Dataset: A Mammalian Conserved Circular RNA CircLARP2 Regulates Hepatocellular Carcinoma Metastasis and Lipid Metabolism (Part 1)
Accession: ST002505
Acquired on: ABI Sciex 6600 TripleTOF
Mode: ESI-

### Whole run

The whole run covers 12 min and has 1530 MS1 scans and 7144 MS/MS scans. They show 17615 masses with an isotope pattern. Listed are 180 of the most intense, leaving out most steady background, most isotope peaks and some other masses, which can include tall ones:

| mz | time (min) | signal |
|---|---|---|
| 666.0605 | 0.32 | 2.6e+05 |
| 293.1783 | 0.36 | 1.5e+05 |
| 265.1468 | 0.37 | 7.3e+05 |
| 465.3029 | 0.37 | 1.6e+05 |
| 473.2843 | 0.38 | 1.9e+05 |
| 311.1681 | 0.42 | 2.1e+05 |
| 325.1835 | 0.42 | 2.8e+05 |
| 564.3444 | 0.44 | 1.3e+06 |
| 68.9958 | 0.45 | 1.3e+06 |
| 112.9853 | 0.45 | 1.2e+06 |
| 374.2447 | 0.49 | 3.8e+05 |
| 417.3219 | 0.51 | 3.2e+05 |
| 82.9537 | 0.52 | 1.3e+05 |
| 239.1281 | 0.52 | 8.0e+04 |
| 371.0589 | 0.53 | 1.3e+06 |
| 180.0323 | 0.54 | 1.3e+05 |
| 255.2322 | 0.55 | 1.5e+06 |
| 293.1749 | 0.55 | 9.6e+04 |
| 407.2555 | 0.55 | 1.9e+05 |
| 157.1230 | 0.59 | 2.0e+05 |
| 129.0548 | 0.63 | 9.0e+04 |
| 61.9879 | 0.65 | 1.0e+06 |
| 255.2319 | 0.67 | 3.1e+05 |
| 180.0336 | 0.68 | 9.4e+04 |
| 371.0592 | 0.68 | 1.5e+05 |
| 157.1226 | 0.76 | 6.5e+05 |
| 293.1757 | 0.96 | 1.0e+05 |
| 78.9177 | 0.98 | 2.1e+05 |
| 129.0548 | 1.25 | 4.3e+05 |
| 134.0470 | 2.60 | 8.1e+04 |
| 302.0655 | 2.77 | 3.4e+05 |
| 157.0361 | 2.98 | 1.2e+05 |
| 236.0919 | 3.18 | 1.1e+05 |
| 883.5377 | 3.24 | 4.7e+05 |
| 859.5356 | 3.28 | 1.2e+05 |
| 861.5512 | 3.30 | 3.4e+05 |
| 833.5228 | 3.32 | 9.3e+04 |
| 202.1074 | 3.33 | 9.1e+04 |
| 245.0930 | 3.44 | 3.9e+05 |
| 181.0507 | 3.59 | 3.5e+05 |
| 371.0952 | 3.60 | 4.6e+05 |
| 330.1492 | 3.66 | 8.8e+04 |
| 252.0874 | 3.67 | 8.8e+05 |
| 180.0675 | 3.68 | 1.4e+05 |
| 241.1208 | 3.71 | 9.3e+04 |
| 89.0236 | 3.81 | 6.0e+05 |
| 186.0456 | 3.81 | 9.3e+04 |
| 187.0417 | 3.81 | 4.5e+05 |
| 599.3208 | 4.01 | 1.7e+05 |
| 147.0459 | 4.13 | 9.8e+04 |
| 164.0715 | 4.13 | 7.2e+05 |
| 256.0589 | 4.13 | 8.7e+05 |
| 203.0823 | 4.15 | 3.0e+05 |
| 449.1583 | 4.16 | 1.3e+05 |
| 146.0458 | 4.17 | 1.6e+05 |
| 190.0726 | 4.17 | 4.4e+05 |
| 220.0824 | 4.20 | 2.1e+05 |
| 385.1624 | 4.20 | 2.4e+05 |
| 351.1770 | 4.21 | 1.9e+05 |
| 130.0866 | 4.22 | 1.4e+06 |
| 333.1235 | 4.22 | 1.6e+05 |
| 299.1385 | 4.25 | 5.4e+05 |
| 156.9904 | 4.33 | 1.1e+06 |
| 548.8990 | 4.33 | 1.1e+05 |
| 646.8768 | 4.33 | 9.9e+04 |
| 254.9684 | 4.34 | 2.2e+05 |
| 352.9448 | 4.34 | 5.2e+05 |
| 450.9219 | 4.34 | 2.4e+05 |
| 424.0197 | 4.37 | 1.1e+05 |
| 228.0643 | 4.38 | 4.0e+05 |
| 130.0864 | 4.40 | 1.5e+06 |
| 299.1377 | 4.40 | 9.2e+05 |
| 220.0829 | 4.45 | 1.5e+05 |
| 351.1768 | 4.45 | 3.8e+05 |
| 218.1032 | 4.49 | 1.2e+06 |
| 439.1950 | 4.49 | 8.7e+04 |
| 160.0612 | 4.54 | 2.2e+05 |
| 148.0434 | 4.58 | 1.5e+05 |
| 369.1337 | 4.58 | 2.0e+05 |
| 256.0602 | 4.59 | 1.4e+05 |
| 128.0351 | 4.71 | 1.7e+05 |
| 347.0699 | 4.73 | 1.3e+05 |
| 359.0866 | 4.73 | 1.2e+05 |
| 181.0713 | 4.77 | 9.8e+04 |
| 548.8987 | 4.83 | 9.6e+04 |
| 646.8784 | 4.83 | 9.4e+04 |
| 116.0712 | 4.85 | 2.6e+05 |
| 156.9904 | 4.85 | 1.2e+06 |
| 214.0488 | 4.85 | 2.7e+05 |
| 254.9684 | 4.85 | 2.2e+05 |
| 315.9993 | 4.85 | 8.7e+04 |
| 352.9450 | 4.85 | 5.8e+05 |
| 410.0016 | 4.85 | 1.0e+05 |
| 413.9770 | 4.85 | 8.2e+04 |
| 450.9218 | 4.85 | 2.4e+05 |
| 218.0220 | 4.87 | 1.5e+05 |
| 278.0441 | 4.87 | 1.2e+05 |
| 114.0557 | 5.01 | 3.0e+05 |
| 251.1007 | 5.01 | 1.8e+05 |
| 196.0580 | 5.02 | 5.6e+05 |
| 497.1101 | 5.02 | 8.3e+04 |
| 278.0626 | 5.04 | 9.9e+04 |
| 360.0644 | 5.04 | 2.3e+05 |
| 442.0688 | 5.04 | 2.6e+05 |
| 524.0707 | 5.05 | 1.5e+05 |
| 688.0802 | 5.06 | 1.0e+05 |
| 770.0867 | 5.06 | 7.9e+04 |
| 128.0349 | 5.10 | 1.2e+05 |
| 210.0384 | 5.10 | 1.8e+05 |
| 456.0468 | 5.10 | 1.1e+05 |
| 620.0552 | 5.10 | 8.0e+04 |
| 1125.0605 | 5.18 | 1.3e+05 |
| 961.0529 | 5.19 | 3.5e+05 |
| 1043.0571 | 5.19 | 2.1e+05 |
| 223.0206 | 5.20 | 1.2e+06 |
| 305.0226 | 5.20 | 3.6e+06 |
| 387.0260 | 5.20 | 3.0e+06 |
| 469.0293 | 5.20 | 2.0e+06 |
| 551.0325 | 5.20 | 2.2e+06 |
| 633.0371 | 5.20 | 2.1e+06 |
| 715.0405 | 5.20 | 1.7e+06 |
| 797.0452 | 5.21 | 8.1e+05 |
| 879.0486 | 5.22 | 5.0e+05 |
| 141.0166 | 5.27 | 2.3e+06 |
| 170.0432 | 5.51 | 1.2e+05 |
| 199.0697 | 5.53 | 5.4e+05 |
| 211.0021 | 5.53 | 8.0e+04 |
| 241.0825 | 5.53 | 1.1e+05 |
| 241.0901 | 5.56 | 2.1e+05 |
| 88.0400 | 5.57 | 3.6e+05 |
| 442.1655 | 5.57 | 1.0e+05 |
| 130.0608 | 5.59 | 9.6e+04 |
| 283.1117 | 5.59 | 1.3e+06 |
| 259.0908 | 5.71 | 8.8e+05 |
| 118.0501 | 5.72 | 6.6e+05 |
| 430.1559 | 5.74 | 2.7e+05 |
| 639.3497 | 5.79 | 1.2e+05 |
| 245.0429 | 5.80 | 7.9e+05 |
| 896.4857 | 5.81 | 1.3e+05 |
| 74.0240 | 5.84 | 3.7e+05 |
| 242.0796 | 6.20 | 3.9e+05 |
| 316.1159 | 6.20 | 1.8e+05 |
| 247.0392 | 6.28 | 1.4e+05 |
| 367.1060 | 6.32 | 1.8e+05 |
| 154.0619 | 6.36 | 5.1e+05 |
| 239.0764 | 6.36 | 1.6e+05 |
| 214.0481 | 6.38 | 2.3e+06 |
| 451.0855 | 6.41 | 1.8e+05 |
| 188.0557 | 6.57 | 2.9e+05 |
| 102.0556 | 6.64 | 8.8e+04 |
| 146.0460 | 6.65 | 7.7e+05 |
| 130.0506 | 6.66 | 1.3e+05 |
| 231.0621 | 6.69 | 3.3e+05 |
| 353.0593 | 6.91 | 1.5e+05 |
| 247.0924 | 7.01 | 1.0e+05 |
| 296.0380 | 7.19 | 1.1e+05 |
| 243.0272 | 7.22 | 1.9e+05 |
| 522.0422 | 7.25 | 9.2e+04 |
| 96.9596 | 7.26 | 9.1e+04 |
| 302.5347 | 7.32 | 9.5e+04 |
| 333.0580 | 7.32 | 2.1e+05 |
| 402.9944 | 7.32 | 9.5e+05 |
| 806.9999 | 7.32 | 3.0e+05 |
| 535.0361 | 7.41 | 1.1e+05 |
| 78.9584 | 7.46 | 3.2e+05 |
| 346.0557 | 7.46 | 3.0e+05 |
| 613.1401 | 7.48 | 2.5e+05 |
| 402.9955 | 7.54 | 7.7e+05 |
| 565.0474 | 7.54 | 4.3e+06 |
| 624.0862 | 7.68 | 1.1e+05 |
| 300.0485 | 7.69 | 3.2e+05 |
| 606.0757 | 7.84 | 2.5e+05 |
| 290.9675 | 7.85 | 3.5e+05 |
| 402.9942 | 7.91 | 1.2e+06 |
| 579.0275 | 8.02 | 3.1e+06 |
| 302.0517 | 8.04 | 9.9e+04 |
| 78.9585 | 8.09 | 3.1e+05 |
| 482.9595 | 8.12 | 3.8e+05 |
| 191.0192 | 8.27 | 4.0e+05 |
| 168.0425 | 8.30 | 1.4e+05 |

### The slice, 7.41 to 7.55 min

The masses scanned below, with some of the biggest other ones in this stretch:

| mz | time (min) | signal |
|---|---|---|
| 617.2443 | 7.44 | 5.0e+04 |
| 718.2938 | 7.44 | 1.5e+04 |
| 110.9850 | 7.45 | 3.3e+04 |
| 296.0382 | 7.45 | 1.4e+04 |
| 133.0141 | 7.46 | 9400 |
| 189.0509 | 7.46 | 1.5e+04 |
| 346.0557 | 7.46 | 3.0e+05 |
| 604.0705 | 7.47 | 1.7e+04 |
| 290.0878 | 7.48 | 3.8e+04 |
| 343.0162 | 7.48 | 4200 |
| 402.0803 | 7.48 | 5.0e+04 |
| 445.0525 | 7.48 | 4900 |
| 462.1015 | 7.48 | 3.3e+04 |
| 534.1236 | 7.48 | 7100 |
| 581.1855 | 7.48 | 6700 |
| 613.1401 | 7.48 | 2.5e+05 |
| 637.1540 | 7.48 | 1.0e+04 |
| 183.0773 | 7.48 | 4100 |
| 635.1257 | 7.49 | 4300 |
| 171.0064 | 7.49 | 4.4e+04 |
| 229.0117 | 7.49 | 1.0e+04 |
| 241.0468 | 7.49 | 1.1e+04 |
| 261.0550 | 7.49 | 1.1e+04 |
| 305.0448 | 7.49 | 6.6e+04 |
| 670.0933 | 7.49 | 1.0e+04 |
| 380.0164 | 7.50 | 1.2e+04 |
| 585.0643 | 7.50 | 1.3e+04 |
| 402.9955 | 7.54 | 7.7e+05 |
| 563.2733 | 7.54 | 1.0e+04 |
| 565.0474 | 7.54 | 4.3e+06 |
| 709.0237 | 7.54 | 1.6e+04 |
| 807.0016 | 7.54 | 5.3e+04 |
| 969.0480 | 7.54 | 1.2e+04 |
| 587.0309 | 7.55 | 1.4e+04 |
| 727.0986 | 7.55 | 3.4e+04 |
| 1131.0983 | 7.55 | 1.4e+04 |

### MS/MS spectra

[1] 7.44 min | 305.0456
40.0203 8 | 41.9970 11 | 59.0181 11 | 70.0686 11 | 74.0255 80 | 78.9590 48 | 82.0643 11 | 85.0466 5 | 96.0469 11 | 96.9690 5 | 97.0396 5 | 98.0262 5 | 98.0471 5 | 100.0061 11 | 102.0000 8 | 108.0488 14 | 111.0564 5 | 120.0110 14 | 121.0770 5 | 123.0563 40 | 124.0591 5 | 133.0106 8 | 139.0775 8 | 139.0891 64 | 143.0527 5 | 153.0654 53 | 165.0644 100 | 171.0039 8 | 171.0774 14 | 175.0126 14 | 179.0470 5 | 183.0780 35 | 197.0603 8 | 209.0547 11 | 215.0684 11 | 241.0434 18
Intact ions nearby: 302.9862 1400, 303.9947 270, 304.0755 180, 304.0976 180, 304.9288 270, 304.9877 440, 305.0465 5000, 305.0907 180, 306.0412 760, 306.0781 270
Best ion formula, uncertain: C10H13N2O7S-.

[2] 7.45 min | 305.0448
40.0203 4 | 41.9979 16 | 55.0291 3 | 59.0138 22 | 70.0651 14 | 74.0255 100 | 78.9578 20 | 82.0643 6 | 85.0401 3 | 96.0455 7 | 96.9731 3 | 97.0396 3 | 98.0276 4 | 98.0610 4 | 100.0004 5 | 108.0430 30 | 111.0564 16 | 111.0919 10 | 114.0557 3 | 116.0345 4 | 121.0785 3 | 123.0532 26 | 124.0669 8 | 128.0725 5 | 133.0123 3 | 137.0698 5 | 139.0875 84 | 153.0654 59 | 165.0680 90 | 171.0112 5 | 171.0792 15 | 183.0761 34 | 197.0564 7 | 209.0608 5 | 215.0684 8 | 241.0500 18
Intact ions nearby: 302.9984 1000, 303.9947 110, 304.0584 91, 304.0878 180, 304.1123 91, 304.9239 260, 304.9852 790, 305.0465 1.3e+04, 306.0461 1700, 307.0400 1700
Best ion formula, uncertain: C10H13N2O7S-. Confidence 0.63.
Peaks: 40.0203 C2H2N-; 41.9979 CNO-; 59.0138 C2H3O2-; 70.0651 C4H8N-; 74.0255 C2H4NO2-; 96.0455 C5H6NO-; 98.0610 C5H8NO-; 111.0564 C5H7N2O-; 111.0919 C6H11N2-; 116.0345 C4H6NO3-; 128.0725 C6H10NO2-; 139.0875 C7H11N2O-; 165.0680 C8H9N2O2-; 171.0112 C7H7O3S-; 183.0761 C8H11N2O3-; 197.0564 C8H9N2O4-; 215.0684 C8H11N2O5- (C2H2O2S lost)

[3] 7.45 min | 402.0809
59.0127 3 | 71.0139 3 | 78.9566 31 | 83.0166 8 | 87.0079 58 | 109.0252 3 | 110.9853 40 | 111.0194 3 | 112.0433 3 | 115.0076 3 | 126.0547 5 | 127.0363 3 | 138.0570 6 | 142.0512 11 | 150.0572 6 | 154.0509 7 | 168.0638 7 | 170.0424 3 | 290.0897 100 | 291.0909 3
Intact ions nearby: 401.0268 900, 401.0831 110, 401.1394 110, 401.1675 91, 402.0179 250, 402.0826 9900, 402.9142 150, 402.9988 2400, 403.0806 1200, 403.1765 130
Best ion formula, uncertain: C12H21NO12P-. Confidence 0.83.
Peaks: 87.0079 C3H3O3-; 110.9853 CH4O4P-; 126.0547 C6H8NO2-; 138.0570 C7H8NO2-; 142.0512 C6H8NO3-; 150.0572 C8H8NO2-; 154.0509 C7H8NO3-; 290.0897 C11H16NO8-

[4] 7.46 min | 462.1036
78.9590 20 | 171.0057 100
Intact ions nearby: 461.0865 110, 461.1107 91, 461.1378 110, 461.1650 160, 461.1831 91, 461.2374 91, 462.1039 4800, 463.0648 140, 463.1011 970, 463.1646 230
Likely formula C14H26NO14P ([M-H]-, ion C14H25NO14P-). Confidence 0.86.
Structure candidates for C14H26NO14P [M-H]-, most likely first: CC(=O)NC1C(O)CC(OP(=O)(O)OCC(O)CO)(C(=O)O)OC1C(O)C(O)CO (in silico), p=0.17; not listed, p=0.83
Peaks: 78.9590 O3P-; 171.0057 C3H8O6P-

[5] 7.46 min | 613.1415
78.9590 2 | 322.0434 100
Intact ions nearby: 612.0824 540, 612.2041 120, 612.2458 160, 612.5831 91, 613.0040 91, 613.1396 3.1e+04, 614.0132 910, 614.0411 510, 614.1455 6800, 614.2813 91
[M-H]- of C20H31N4O16P, probably CMP-N-acetyl-beta-neuraminate, CC(=O)NC1C(O)CC(OP(=O)(O)OCC2OC(n3ccc(N)nc3=O)C(O)C2O)(C(=O)O)OC1C(O)C(O)CO. Confidence 0.75.
Structure candidates for C20H31N4O16P [M-H]-, most likely first: CMP-N-acetyl-beta-neuraminate, CC(=O)NC1C(O)CC(OP(=O)(O)OCC2OC(n3ccc(N)nc3=O)C(O)C2O)(C(=O)O)OC1C(O)C(O)CO, p=0.75; not listed, p=0.25

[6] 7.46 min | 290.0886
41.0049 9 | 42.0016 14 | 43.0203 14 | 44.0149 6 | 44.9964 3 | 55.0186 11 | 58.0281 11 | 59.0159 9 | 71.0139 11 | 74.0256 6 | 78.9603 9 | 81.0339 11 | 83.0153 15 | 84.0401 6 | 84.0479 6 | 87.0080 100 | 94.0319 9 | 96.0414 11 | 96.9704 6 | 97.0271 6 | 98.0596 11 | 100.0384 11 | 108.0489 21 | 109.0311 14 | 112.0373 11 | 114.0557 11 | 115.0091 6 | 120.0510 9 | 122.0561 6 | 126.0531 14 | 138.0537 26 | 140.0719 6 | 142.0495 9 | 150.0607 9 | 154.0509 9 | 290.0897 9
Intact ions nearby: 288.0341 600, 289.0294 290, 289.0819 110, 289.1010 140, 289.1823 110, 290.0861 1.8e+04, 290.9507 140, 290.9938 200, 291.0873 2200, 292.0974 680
Appears at about the same time as scan 3, which has this ion among its fragments, so it may be a piece formed before the scan. Without that clue: Likely formula C11H17NO8 ([M-H]-, ion C11H16NO8-). A better scan would help confirm this. Confidence 0.84.
Structure candidates for C11H17NO8 [M-H]-, most likely first: 5-N-Acetyl-2-deoxy-2,3-didehydro-neuraminic acid, CC(=O)NC1C(O)C=C(C(=O)O)OC1C(O)C(O)CO, p=0.30; N-acetyl-2,7-anhydro-alpha-neuraminic acid, CC(=O)NC1C(O)CC2(C(=O)O)OC(C(O)CO)C1O2, p=0.09; C=C(OC1C(O)C(CO)OC(O)C1NC(C)=O)C(=O)O, p=0.08; CC(=O)NC1C=C(C(=O)O)OC(C(O)C(O)CO)C1O, p=0.06; not listed, p=0.47
Peaks: 44.0149 CH2NO-; 55.0186 C3H3O-; 71.0139 C3H3O2-; 74.0256 C2H4NO2-; 81.0339 C5H5O-; 87.0080 C3H3O3-; 114.0557 C5H8NO2-; 140.0719 C7H10NO2-; 154.0509 C7H8NO3-; 290.0897 precursor

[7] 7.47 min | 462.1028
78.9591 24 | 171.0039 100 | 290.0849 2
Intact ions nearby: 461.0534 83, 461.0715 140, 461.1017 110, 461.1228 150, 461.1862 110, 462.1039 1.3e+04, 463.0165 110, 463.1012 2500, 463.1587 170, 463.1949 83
Best ion formula, uncertain: C14H25NO14P-. This ion alone may not settle the call. Some main peaks are unassigned, so the spectrum may be mixed.

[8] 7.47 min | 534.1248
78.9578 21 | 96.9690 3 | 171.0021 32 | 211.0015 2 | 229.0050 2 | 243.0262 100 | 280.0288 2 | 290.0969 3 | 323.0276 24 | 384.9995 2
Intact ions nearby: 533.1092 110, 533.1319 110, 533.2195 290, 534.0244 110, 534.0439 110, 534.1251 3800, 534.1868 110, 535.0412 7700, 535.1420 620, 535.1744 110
Tentatively COC1OC(COP(=O)(O)OC2(C(=O)O)CC(O)C(NC(C)=O)C(C(O)C(O)CO)O2)C(O)C1O or a related isomer (C17H30NO16P, [M-H]-). Confidence 0.51.
Structure candidates for C17H30NO16P [M-H]-, most likely first: COC1OC(COP(=O)(O)OC2(C(=O)O)CC(O)C(NC(C)=O)C(C(O)C(O)CO)O2)C(O)C1O, p=0.41; not listed, p=0.59
Peaks: 78.9578 O3P-; 243.0262 C6H12O8P-; 323.0276 C10H11O12-

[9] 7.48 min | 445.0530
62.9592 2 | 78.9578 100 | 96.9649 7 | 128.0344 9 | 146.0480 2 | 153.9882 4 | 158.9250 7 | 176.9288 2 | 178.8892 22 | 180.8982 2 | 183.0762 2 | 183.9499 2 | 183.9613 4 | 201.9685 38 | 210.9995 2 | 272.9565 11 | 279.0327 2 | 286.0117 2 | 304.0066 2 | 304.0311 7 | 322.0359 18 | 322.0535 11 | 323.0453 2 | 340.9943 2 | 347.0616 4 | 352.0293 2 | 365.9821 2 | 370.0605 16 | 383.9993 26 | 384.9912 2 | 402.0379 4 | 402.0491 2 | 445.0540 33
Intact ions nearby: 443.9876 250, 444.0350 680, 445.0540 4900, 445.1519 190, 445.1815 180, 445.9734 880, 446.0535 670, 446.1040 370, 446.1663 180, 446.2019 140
C11H20N4O11P2, [M-H]-: Cdp-ethanolamine or an isomer (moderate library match). NCCOP(=O)(O)OP(=O)(O)OCC1OC(n2ccc(N)nc2=O)C(O)C1O.
Peaks: 78.9578 O3P-; 201.9685 C2H6NO6P2-; 272.9565 C5H7O9P2-; 383.9993 C9H12N3O10P2- (C2H7NO lost); 402.0491 C10H18N3O10P2- (HNCO lost); 445.0540 precursor

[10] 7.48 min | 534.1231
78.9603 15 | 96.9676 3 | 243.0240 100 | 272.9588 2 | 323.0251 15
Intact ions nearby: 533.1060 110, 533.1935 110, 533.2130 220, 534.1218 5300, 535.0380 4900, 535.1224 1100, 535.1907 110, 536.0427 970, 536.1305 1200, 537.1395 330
Likely formula C17H30NO16P ([M-H]-, ion C17H29NO16P-). Confidence 0.83.
Structure candidates for C17H30NO16P [M-H]-, most likely first: COC1OC(COP(=O)(O)OC2(C(=O)O)CC(O)C(NC(C)=O)C(C(O)C(O)CO)O2)C(O)C1O, p=0.48; CC(=O)NC1C(O)CC(OP(=O)(O)OC2OC(C)C(O)C(O)C2O)(C(=O)O)OC1C(O)C(O)CO (in silico), p=0.04; not listed, p=0.48
Peaks: 323.0251 C10H11O12-

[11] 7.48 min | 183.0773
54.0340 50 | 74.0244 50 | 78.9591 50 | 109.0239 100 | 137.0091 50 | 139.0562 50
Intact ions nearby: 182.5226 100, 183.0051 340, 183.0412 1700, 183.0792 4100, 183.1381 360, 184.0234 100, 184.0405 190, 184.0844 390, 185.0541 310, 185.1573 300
Best ion formula, uncertain: C8H11N2O3-. A better scan would help confirm this. Some main peaks are unassigned, so the spectrum may be mixed.

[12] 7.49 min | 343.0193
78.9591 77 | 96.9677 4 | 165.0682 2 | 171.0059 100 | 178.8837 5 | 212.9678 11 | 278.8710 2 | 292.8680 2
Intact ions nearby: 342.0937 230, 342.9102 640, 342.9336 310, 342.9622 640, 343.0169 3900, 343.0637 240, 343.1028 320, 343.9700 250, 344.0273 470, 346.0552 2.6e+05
Best ion formula, uncertain: C6H17O12P2-. Confidence 0.86.
Peaks: 78.9591 O3P-; 171.0059 C3H8O6P-

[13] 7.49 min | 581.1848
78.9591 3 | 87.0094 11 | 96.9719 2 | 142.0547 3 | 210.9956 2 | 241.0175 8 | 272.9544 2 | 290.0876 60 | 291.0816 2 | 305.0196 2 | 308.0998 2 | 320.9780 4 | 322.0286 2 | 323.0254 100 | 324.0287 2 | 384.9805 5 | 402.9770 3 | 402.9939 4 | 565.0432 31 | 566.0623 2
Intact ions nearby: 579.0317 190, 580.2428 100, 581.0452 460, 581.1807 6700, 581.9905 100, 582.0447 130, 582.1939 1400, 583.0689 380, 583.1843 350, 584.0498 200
Appears at about the same time as scan 6, and the two masses fit one molecule, C11H17NO8, as [M-H]- there and [2M-H]- here. So this ion is probably C22H33N2O16-.
Peaks: 87.0094 C3H3O3-; 290.0876 C11H16NO8-; 323.0254 C10H11O12-

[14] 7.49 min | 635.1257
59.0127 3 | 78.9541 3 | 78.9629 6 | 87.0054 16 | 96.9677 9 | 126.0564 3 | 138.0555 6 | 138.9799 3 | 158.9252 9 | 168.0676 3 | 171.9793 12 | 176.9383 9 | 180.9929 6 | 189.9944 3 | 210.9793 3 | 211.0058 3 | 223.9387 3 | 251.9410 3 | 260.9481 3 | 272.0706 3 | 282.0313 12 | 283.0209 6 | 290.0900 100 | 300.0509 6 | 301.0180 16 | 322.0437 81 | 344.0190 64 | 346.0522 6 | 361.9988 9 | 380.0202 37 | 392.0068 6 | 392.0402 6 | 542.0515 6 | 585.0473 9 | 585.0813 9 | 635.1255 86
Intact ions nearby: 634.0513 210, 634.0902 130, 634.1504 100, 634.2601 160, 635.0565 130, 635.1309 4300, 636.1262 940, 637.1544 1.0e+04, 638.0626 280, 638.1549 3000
[M+Na-2H]- of C20H31N4O16P; best candidate, uncertain: CMP-N-acetyl-beta-neuraminate, CC(=O)NC1C(O)CC(OP(=O)(O)OCC2OC(n3ccc(N)nc3=O)C(O)C2O)(C(=O)O)OC1C(O)C(O)CO. This ion alone may not settle the call. Confidence 0.59.
Peaks: 87.0054 CH4NaO3-; 138.0555 C7H8NO2-; 635.1255 precursor

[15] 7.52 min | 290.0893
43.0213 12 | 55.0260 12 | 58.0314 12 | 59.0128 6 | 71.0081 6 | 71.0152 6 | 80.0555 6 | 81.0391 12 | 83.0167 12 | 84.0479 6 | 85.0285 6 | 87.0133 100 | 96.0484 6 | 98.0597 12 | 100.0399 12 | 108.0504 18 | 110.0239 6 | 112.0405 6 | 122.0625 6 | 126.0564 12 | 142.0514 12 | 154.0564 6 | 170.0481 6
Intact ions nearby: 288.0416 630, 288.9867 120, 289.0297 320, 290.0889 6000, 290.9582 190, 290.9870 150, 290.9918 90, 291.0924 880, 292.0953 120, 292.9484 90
Appears at about the same time as scan 3, whose fragments include this mass, so it may be a piece broken off in the ion source. Without that clue: Ion formula C11H16NO8-; adduct and structure open. A better scan would help confirm this. Some main peaks are unassigned, so the spectrum may be mixed.

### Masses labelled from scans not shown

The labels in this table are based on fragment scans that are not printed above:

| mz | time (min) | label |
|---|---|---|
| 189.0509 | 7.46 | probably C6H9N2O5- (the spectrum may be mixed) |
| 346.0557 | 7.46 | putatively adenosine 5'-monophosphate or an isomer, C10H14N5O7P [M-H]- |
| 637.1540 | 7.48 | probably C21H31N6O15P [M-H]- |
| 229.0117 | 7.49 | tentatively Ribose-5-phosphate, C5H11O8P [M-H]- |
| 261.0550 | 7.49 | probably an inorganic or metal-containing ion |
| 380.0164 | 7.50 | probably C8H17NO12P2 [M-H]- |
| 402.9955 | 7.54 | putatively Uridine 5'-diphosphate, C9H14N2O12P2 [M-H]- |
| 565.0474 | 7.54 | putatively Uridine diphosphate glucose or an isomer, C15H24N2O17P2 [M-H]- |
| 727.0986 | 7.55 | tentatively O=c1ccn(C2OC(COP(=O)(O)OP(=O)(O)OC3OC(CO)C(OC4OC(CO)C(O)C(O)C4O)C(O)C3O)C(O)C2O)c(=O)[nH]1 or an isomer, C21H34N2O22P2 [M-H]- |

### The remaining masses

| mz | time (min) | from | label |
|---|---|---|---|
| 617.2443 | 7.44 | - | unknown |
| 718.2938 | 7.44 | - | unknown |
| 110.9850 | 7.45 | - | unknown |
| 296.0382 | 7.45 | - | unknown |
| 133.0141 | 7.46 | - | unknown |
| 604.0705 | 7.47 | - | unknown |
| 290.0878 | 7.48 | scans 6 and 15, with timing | C11H16NO8-, probably an in-source fragment of the molecule that gives 402.0803 (tentatively C12H21NO12P-) |
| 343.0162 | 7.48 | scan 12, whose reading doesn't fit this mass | unknown |
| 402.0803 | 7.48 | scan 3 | tentatively C12H21NO12P- |
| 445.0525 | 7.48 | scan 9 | tentatively Cdp-ethanolamine or an isomer, C11H20N4O11P2 [M-H]- |
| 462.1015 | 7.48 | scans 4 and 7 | probably C14H26NO14P [M-H]- |
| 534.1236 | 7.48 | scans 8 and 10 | tentatively COC1OC(COP(=O)(O)OC2(C(=O)O)CC(O)C(NC(C)=O)C(C(O)C(O)CO)O2)C(O)C1O or an isomer, C17H30NO16P [M-H]- |
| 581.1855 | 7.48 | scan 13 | tentatively C22H33N2O16- |
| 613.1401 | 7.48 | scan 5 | likely CMP-N-acetyl-beta-neuraminate, C20H31N4O16P [M-H]- |
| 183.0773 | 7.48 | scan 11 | tentatively C8H11N2O3- (the spectrum may be mixed) |
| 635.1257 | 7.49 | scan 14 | tentatively CMP-N-acetyl-beta-neuraminate, C20H31N4O16P [M+Na-2H]- |
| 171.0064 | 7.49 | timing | probably an in-source fragment of the molecule that gives 462.1015 (C14H26NO14P) |
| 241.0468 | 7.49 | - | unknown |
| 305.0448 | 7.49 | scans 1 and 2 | tentatively C10H13N2O7S- |
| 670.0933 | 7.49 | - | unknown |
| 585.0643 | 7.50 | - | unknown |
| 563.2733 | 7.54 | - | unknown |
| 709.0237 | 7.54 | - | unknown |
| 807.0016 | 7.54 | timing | probably [2M-H]- of the molecule that gives 402.9955 (putatively Uridine 5'-diphosphate) |
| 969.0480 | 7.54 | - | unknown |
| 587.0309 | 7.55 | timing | probably [M+Na-2H]- of the molecule that gives 565.0474 (putatively Uridine diphosphate glucose or an isomer) |
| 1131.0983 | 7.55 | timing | probably [2M-H]- of the molecule that gives 565.0474 (putatively Uridine diphosphate glucose or an isomer) |

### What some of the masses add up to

- At 7.48 min, 2 masses probably come from one molecule, C14H26NO14P: 462.1015 [M-H]- and 171.0064 fragment.
- At 7.54 min, 3 masses probably come from one molecule, putatively Uridine diphosphate glucose or an isomer (C15H24N2O17P2): 565.0474 [M-H]-, 587.0309 [M+Na-2H]- and 1131.0983 [2M-H]-.
- At 7.54 min, 2 masses probably come from one molecule, putatively Uridine 5'-diphosphate (C9H14N2O12P2): 402.9955 [M-H]- and 807.0016 [2M-H]-.